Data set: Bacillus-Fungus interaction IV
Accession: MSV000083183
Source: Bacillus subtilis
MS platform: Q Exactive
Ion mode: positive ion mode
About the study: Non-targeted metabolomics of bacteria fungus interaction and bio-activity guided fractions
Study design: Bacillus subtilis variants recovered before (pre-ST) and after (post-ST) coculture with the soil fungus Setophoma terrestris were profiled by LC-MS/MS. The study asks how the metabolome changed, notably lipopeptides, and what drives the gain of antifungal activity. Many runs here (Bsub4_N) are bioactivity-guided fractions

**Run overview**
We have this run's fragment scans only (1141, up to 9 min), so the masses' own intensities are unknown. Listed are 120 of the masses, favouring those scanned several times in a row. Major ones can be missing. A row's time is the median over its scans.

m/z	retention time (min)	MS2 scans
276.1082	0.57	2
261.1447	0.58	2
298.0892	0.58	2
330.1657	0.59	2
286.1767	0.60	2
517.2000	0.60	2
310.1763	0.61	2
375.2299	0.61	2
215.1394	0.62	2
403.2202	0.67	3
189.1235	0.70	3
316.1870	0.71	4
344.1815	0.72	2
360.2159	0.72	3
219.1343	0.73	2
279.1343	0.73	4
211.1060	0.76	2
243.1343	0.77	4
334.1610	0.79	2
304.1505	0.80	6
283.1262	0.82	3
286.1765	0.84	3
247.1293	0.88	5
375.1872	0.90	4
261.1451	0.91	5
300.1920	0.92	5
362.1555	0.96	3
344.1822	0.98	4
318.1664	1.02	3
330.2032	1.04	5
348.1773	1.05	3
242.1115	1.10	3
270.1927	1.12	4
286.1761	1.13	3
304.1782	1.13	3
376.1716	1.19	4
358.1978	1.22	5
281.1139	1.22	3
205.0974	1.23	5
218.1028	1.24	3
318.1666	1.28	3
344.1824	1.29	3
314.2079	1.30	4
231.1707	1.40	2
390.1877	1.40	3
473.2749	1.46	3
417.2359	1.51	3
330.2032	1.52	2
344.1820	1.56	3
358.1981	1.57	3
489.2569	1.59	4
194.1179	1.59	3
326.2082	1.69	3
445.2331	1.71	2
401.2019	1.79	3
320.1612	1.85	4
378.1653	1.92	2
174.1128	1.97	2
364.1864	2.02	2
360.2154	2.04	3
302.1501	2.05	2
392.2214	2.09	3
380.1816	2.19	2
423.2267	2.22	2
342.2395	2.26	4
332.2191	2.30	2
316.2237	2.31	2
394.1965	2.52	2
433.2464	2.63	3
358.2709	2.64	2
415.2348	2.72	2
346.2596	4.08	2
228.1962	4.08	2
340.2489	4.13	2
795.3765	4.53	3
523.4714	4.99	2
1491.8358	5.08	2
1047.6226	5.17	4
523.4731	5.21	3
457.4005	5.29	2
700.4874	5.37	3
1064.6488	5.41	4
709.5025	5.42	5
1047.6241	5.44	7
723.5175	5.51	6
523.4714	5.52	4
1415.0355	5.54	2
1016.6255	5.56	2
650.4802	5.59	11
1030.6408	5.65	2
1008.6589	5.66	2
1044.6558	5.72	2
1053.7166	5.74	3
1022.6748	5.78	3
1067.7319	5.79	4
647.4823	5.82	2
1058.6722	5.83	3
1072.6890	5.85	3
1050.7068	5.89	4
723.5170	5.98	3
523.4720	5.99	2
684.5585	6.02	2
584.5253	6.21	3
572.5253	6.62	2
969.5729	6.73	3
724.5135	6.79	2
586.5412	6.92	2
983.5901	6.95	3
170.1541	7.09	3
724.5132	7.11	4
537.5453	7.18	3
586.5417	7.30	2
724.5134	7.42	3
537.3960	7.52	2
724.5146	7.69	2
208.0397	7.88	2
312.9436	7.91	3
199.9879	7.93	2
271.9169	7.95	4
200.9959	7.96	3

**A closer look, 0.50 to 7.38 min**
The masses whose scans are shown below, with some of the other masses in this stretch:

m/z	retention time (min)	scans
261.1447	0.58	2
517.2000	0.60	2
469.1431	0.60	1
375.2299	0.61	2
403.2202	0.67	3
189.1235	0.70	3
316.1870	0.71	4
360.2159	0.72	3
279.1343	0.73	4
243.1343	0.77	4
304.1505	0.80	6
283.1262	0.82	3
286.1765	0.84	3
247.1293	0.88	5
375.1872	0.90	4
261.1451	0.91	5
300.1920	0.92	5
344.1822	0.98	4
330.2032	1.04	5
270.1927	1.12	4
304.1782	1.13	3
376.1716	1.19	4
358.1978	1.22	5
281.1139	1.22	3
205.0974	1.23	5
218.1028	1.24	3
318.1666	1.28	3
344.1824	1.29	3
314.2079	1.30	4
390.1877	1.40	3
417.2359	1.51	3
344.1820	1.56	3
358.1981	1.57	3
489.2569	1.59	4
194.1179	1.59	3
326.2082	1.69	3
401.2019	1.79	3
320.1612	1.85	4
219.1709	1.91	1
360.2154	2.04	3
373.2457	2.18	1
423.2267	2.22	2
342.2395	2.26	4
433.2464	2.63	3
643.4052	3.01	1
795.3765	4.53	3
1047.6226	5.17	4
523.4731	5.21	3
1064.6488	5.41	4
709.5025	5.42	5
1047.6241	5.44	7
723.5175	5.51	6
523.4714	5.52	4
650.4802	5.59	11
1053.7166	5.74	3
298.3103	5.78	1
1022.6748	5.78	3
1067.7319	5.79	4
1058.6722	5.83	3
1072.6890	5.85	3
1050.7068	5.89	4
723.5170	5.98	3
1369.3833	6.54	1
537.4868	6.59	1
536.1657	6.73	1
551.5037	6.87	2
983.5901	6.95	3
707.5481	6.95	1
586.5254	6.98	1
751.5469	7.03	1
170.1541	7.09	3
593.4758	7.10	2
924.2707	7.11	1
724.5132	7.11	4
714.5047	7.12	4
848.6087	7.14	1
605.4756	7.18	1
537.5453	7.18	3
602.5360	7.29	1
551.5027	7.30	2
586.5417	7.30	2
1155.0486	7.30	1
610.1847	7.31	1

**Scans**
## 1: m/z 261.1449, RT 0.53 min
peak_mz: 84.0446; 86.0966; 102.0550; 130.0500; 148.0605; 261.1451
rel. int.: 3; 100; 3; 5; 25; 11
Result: [M+H]+ of C11H20N2O5; probably Leu-Glu, CC(C)CC(N)C(=O)NC(CCC(=O)O)C(=O)O or a near isomer. Confidence 0.88. Class: Carboxylic acids and derivatives.
Peak assignments:
  86.0966 C5H12N+
  130.0500 C5H8NO3+
  148.0605 C5H10NO4+
  261.1451 C11H21N2O5+ (precursor)

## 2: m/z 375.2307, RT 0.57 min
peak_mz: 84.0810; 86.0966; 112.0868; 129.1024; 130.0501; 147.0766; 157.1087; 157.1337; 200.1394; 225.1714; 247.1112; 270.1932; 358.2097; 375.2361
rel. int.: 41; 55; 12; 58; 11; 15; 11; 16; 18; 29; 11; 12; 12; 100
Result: Fragments with one fitting formula: 157.1337 C8H17N2O+, 157.1087 C6H13N4O+, 147.0766 C5H11N2O3+, 130.0501 C5H8NO3+, 129.1024 C6H13N2O+, 112.0868 C5H10N3+, 86.0966 C5H12N+, 84.0810 C5H10N+. Commonly read as 86.0966 (leucine or isoleucine immonium), 84.0810 (lysine or pipecolate immonium), though other structures fit.

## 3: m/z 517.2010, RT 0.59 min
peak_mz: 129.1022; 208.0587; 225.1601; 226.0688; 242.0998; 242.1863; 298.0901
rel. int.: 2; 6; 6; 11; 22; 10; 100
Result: Likely formula C20H34N2O12 ([M+Na]+, ion C20H34N2NaO12+). Confidence 0.72.
Peak assignments:
  208.0587 C8H11NNaO4+
  225.1601 C12H21N2O2+
  226.0688 C8H13NNaO5+
  242.0998 C9H17NNaO5+
  298.0901 C11H17NNaO7+

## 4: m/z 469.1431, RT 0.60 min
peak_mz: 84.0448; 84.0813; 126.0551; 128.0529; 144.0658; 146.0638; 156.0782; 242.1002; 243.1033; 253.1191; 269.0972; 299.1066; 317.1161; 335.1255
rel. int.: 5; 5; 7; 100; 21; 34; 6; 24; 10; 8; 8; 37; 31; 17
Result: Candidate ion formulas, none certain: C24H25N2O6S+ 0.47. Fragments with one fitting formula: 144.0658 C6H10NO3+, 126.0551 C6H8NO2+, 84.0813 C5H10N+, 84.0448 C4H6NO+.

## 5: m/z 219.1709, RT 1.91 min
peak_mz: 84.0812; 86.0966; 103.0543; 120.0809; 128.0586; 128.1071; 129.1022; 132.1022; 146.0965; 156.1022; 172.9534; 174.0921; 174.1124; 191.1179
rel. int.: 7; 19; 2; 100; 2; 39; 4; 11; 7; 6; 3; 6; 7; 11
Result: Best ion formula, uncertain: C10H23N2O3+. Confidence 0.60.
Peak assignments:
  84.0812 C5H10N+
  86.0966 C5H12N+
  120.0809 C8H10N+
  128.1071 C7H14NO+
  132.1022 C6H14NO2+
  156.1022 C8H14NO2+
  174.1124 C8H16NO3+

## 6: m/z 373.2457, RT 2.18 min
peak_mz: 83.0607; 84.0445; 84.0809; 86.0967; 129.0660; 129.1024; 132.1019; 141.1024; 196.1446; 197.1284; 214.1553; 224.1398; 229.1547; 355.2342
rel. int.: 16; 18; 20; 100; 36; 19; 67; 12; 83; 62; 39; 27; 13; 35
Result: Likely formula C17H32N4O5 ([M+H]+, ion C17H33N4O5+). Confidence 0.97.
Ranked candidates for C17H32N4O5 [M+H]+:
  8% Gln-Ile-Leu, CCC(C)C(NC(=O)C(N)CCC(N)=O)C(=O)NC(CC(C)C)C(=O)O
  5% Gln-Leu-Ile, CCC(C)C(NC(=O)C(CC(C)C)NC(=O)C(N)CCC(N)=O)C(=O)O
  5% Gln-Leu-Leu, CC(C)CC(NC(=O)C(CC(C)C)NC(=O)C(N)CCC(N)=O)C(=O)O
  82% none of these
Peak assignments:
  83.0607 C4H7N2+
  84.0445 C4H6NO+
  84.0809 C5H10N+
  86.0967 C5H12N+
  129.0660 C5H9N2O2+
  129.1024 C6H13N2O+
  132.1019 C6H14NO2+
  141.1024 C7H13N2O+
  196.1446 C10H18N3O+
  197.1284 C10H17N2O2+
  214.1553 C10H20N3O2+
  224.1398 C11H18N3O2+
  229.1547 C11H21N2O3+
  355.2342 C17H31N4O4+

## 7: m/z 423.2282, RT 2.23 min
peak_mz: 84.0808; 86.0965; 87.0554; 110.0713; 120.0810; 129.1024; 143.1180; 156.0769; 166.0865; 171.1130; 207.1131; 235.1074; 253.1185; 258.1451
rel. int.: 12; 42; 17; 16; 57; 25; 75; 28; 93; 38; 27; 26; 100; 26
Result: Candidate ion formulas, none certain: C25H31N2O4+ 0.48. Fragments with one fitting formula: 171.1130 C8H15N2O2+, 156.0769 C6H10N3O2+, 143.1180 C7H15N2O+, 129.1024 C6H13N2O+, 120.0810 C8H10N+, 110.0713 C5H8N3+, 87.0554 C3H7N2O+, 86.0965 C5H12N+, 84.0808 C5H10N+. Commonly read as 120.0810 (phenylalanine immonium), 110.0713 (histidine immonium), 86.0965 (leucine or isoleucine immonium), though other structures fit.

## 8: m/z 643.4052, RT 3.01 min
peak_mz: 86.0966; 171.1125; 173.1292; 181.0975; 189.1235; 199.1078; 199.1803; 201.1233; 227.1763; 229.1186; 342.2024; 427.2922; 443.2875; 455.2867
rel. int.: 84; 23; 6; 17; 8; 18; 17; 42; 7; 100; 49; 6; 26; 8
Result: Likely formula C30H54N6O9 ([M+H]+, ion C30H55N6O9+). Confidence 0.90.
Peak assignments:
  86.0966 C5H12N+
  171.1125 C8H15N2O2+
  173.1292 C8H17N2O2+
  181.0975 C9H13N2O2+
  189.1235 C8H17N2O3+
  199.1078 C9H15N2O3+
  199.1803 C11H23N2O+
  201.1233 C9H17N2O3+
  227.1763 C12H23N2O2+
  229.1186 C10H17N2O4+
  342.2024 C16H28N3O5+
  443.2875 C21H39N4O6+
  455.2867 C22H39N4O6+

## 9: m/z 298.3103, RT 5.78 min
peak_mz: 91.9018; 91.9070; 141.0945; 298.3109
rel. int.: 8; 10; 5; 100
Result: Ion formula C19H40NO+; adduct and structure open.

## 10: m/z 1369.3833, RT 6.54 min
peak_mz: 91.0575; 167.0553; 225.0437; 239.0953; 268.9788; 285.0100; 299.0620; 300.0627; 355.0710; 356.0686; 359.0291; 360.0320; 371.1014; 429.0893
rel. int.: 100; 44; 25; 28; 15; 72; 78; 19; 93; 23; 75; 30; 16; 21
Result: Likely siloxane background ion. Confidence 0.95.

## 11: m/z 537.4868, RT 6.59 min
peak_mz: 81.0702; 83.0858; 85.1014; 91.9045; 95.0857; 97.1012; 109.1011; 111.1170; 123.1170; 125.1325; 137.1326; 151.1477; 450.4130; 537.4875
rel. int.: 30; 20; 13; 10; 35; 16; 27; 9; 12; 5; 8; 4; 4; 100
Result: Candidate ion formulas, none certain: C34H65O4+ 0.41. Fragments with one fitting formula: 151.1477 C11H19+, 137.1326 C10H17+, 125.1325 C9H17+, 123.1170 C9H15+, 111.1170 C8H15+, 109.1011 C8H13+, 97.1012 C7H13+, 95.0857 C7H11+, 85.1014 C6H13+, 83.0858 C6H11+, 81.0702 C6H9+.

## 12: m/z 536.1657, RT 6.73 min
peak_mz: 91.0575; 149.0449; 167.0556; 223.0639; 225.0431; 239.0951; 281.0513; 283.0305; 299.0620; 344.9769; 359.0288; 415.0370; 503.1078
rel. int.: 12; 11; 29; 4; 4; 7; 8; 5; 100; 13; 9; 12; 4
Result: Likely siloxane background ion. Confidence 0.95.

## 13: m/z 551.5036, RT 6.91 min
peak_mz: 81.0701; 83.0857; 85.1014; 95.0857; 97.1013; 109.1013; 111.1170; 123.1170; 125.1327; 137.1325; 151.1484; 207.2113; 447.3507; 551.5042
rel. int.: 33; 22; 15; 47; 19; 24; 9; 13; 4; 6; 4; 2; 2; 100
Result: Best ion formula, uncertain: C35H67O4+. Confidence 0.70. Class: Glycerolipids.
Peak assignments:
  81.0701 C6H9+
  83.0857 C6H11+
  85.1014 C6H13+
  95.0857 C7H11+
  97.1013 C7H13+
  109.1013 C8H13+
  111.1170 C8H15+
  123.1170 C9H15+
  125.1327 C9H17+
  137.1325 C10H17+
  151.1484 C11H19+
  551.5042 C35H67O4+ (precursor)

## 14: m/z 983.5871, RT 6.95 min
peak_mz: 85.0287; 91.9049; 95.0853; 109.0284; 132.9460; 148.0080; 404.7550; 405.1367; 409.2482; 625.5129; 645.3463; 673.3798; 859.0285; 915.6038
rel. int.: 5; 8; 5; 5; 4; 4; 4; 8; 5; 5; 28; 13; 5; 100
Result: Fragments with one fitting formula: 109.0284 C6H5O2+, 85.0287 C4H5O2+.

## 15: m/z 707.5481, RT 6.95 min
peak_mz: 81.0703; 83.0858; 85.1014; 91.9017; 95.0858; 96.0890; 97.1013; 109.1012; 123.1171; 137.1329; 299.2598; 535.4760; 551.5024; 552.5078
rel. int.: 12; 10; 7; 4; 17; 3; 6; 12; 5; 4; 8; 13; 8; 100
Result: Fragments with one fitting formula: 123.1171 C9H15+, 109.1012 C8H13+, 97.1013 C7H13+, 95.0858 C7H11+, 85.1014 C6H13+, 83.0858 C6H11+, 81.0703 C6H9+.

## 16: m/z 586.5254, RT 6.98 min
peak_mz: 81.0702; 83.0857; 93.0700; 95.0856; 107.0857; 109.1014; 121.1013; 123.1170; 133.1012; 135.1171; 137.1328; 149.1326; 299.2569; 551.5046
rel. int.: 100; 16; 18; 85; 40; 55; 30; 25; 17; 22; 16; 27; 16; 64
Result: Fragments with one fitting formula: 149.1326 C11H17+, 137.1328 C10H17+, 135.1171 C10H15+, 133.1012 C10H13+, 123.1170 C9H15+, 121.1013 C9H13+, 109.1014 C8H13+, 107.0857 C8H11+, 95.0856 C7H11+, 93.0700 C7H9+, 83.0857 C6H11+, 81.0702 C6H9+.

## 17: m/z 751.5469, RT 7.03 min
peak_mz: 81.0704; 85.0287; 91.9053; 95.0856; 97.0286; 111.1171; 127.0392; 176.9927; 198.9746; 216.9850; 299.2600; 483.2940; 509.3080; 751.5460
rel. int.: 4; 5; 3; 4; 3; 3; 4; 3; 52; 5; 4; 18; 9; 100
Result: Fragments with one fitting formula: 127.0392 C6H7O3+, 111.1171 C8H15+, 97.0286 C5H5O2+, 95.0856 C7H11+, 85.0287 C4H5O2+, 81.0704 C6H9+.

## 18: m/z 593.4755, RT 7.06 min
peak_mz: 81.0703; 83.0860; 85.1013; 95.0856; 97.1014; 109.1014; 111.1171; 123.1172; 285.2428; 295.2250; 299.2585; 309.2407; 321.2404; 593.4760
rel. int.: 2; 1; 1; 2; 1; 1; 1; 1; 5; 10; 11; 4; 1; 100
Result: Best ion formula, uncertain: C34H66NaO6+. Confidence 0.66.
Peak assignments:
  81.0703 C6H9+
  83.0860 C6H11+
  85.1013 C6H13+
  95.0856 C7H11+
  97.1014 C7H13+
  109.1014 C8H13+
  111.1171 C8H15+
  123.1172 C9H15+
  285.2428 C17H33O3+
  295.2250 C16H32NaO3+
  299.2585 C18H35O3+
  309.2407 C17H34NaO3+
  321.2404 C18H34NaO3+
  593.4760 C34H66NaO6+ (precursor)

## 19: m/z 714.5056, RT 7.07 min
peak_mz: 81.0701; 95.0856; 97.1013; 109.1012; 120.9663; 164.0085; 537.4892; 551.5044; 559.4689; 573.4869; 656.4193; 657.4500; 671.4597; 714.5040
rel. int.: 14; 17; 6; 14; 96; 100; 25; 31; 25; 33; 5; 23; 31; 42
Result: Likely formula C37H74NO8P ([M+Na]+, ion C37H74NNaO8P+). Confidence 0.94. Class: Glycerophospholipids.
Peak assignments:
  81.0701 C6H9+
  95.0856 C7H11+
  97.1013 C7H13+
  109.1012 C8H13+
  164.0085 C2H8NNaO4P+
  537.4892 C34H65O4+
  551.5044 C35H67O4+
  559.4689 C34H64NaO4+
  573.4869 C35H66NaO4+
  714.5040 C37H74NNaO8P+ (precursor)

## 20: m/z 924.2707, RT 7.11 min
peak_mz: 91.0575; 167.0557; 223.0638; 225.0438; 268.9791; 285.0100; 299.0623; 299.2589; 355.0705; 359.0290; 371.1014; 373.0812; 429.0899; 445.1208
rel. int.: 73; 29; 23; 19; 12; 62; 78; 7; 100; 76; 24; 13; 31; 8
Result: Likely siloxane background ion. Confidence 0.95.

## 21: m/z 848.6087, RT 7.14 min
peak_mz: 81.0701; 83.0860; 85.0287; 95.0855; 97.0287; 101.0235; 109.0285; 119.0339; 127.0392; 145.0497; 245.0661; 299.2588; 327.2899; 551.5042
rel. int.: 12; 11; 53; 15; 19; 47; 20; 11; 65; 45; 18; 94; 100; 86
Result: Fragments with one fitting formula: 127.0392 C6H7O3+, 109.0285 C6H5O2+, 101.0235 C4H5O3+, 97.0287 C5H5O2+, 95.0855 C7H11+, 85.0287 C4H5O2+, 83.0860 C6H11+, 81.0701 C6H9+.

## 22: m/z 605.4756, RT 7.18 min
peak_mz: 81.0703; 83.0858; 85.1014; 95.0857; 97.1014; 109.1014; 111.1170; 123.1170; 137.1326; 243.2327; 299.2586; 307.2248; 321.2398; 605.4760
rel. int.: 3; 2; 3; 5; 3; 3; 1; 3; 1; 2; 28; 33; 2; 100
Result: Best ion formula, uncertain: C35H66NaO6+.
Peak assignments:
  81.0703 C6H9+
  83.0858 C6H11+
  85.1014 C6H13+
  95.0857 C7H11+
  97.1014 C7H13+
  109.1014 C8H13+
  111.1170 C8H15+
  123.1170 C9H15+
  243.2327 C15H31O2+
  299.2586 C18H35O3+
  307.2248 C17H32NaO3+
  321.2398 C18H34NaO3+
  605.4760 C35H66NaO6+ (precursor)

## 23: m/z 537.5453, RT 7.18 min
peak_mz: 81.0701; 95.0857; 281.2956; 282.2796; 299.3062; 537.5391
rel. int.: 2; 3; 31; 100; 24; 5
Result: Candidate ion formulas, none certain: C33H69N4O+ 0.23.

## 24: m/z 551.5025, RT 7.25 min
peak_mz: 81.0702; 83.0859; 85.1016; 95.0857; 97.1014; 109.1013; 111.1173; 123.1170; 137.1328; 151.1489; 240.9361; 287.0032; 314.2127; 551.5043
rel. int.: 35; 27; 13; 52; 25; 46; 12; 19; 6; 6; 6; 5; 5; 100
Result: Best ion formula, uncertain: C35H67O4+.
Peak assignments:
  81.0702 C6H9+
  83.0859 C6H11+
  85.1016 C6H13+
  95.0857 C7H11+
  97.1014 C7H13+
  109.1013 C8H13+
  111.1173 C8H15+
  123.1170 C9H15+
  137.1328 C10H17+
  151.1489 C11H19+
  551.5043 C35H67O4+ (precursor)

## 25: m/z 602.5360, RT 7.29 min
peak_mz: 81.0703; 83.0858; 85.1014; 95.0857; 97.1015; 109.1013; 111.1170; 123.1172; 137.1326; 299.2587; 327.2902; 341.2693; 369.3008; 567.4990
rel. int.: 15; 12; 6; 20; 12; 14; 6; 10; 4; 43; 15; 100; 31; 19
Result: Likely formula C35H68O6 ([M+NH4]+, ion C35H72NO6+). Confidence 0.86.
Peak assignments:
  81.0703 C6H9+
  83.0858 C6H11+
  85.1014 C6H13+
  95.0857 C7H11+
  97.1015 C7H13+
  109.1013 C8H13+
  111.1170 C8H15+
  123.1172 C9H15+
  137.1326 C10H17+
  299.2587 C18H35O3+
  327.2902 C20H39O3+
  567.4990 C35H67O5+

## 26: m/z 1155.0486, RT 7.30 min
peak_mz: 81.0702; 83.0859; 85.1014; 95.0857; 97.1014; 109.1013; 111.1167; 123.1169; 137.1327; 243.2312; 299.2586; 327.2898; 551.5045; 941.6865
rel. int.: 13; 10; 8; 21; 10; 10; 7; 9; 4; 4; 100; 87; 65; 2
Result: Best ion formula, uncertain: C70H140NO10+.
Peak assignments:
  81.0702 C6H9+
  83.0859 C6H11+
  85.1014 C6H13+
  95.0857 C7H11+
  97.1014 C7H13+
  109.1013 C8H13+
  111.1167 C8H15+
  123.1169 C9H15+
  243.2312 C15H31O2+
  299.2586 C18H35O3+
  327.2898 C20H39O3+

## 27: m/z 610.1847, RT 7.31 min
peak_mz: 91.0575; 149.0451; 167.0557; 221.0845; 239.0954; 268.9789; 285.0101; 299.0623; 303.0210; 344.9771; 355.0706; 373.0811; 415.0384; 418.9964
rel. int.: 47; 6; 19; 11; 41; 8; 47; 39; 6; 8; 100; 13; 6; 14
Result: Likely siloxane background ion. Confidence 0.95.

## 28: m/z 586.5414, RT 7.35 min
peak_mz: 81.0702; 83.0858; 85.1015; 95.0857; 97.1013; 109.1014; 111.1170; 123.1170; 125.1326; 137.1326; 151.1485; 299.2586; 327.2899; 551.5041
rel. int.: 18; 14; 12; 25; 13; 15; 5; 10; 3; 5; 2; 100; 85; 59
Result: The fragments point to diacylglycerol: DG 15:0_17:0, C35H68O5, [M+NH4]+.
Peak assignments:
  81.0702 C6H9+
  83.0858 C6H11+
  85.1015 C6H13+
  95.0857 C7H11+
  97.1013 C7H13+
  109.1014 C8H13+
  111.1170 C8H15+
  123.1170 C9H15+
  137.1326 C10H17+
  299.2586 C18H35O3+
  327.2899 C20H39O3+
  551.5041 C35H67O4+

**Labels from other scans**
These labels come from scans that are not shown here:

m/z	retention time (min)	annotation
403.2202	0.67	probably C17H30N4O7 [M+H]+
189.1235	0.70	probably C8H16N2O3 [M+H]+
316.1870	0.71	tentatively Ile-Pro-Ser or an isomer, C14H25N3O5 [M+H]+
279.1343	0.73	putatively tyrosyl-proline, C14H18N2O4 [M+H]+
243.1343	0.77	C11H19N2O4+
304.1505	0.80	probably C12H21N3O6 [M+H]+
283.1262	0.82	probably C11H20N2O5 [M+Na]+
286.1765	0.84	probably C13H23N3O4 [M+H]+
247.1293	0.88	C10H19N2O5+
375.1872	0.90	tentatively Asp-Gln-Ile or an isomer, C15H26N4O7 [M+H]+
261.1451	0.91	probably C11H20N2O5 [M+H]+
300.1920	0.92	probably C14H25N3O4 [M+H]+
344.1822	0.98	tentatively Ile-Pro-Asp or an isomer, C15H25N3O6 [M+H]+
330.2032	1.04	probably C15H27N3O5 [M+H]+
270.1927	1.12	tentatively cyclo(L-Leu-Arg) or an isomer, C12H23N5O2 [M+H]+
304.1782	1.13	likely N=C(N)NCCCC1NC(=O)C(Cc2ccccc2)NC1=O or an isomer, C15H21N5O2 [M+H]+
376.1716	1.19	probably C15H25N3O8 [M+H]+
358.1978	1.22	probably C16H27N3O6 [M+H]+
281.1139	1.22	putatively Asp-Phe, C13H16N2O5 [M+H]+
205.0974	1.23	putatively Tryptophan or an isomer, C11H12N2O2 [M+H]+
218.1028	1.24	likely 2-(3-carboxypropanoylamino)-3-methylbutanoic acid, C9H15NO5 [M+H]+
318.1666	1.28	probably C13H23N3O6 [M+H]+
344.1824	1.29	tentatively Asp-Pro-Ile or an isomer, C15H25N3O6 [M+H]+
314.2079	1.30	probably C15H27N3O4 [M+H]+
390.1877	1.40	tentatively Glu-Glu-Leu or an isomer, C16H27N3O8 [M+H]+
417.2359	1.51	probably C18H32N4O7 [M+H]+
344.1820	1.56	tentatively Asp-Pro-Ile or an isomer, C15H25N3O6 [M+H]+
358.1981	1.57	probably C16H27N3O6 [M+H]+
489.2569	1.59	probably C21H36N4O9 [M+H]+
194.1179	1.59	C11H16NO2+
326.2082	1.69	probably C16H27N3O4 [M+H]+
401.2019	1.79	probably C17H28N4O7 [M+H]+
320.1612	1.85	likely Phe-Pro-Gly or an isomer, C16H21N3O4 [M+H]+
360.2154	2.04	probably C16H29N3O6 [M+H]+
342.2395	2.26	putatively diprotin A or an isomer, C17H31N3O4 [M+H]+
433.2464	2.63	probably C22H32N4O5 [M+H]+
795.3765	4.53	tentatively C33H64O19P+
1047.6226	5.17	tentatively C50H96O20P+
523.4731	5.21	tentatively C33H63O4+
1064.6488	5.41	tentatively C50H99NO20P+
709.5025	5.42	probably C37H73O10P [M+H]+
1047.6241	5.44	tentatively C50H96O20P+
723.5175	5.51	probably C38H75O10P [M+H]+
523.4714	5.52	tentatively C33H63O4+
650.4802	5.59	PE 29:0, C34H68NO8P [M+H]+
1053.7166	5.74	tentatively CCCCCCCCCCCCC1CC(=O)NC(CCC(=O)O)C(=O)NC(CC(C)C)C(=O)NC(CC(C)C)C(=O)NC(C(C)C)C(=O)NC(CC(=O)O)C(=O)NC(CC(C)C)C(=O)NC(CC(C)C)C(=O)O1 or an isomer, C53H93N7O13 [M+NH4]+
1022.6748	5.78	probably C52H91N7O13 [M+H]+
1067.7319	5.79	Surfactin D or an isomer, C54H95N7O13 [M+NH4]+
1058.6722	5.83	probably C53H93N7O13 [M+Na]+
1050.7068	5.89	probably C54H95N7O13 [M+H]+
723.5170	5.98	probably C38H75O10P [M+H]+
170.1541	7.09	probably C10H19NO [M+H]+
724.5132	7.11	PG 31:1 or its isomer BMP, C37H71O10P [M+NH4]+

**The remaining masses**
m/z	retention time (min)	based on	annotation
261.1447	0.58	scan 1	likely Leu-Glu or an isomer, C11H20N2O5 [M+H]+
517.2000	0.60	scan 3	probably C20H34N2O12 [M+Na]+
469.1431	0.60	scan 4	unassigned
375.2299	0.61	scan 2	unassigned
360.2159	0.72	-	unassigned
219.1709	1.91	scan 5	tentatively C10H23N2O3+
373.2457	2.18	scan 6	probably C17H32N4O5 [M+H]+
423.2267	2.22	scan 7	unassigned
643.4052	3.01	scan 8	probably C30H54N6O9 [M+H]+
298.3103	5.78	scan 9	probably C19H40NO+
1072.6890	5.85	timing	probably [M+Na]+ of the molecule that gives 1067.7319 (Surfactin D or an isomer)
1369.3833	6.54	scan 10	probably a siloxane background ion
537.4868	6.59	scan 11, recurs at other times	unassigned (perhaps background, or a peak's tail)
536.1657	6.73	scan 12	probably a siloxane background ion
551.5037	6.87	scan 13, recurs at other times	tentatively C35H67O4+ (perhaps background, or a peak's tail)
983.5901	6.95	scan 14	unassigned
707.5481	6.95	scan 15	unassigned
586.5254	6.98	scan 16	unassigned
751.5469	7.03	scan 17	unassigned
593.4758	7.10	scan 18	tentatively C34H66NaO6+
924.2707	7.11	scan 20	probably a siloxane background ion
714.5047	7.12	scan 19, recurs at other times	probably C37H74NO8P [M+Na]+ (perhaps background, or a peak's tail)
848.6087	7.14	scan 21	unassigned
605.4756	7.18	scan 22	tentatively C35H66NaO6+
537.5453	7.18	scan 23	unassigned
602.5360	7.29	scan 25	probably C35H68O6 [M+NH4]+
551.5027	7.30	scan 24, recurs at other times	tentatively C35H67O4+ (perhaps background, or a peak's tail)
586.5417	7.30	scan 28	DG 15:0_17:0, C35H68O5 [M+NH4]+
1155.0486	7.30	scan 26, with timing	probably [2M+NH4]+ of the molecule that gives 586.5417 (DG 15:0_17:0)
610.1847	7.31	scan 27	probably a siloxane background ion

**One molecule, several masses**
- At 5.79 min, 2 masses probably come from one molecule, Surfactin D or an isomer (C54H95N7O13): 1067.7319 [M+NH4]+ and 1072.6890 [M+Na]+.
- At 7.30 min, 2 masses probably come from one molecule, DG 15:0_17:0 (C35H68O5): 586.5417 [M+NH4]+ and 1155.0486 [2M+NH4]+.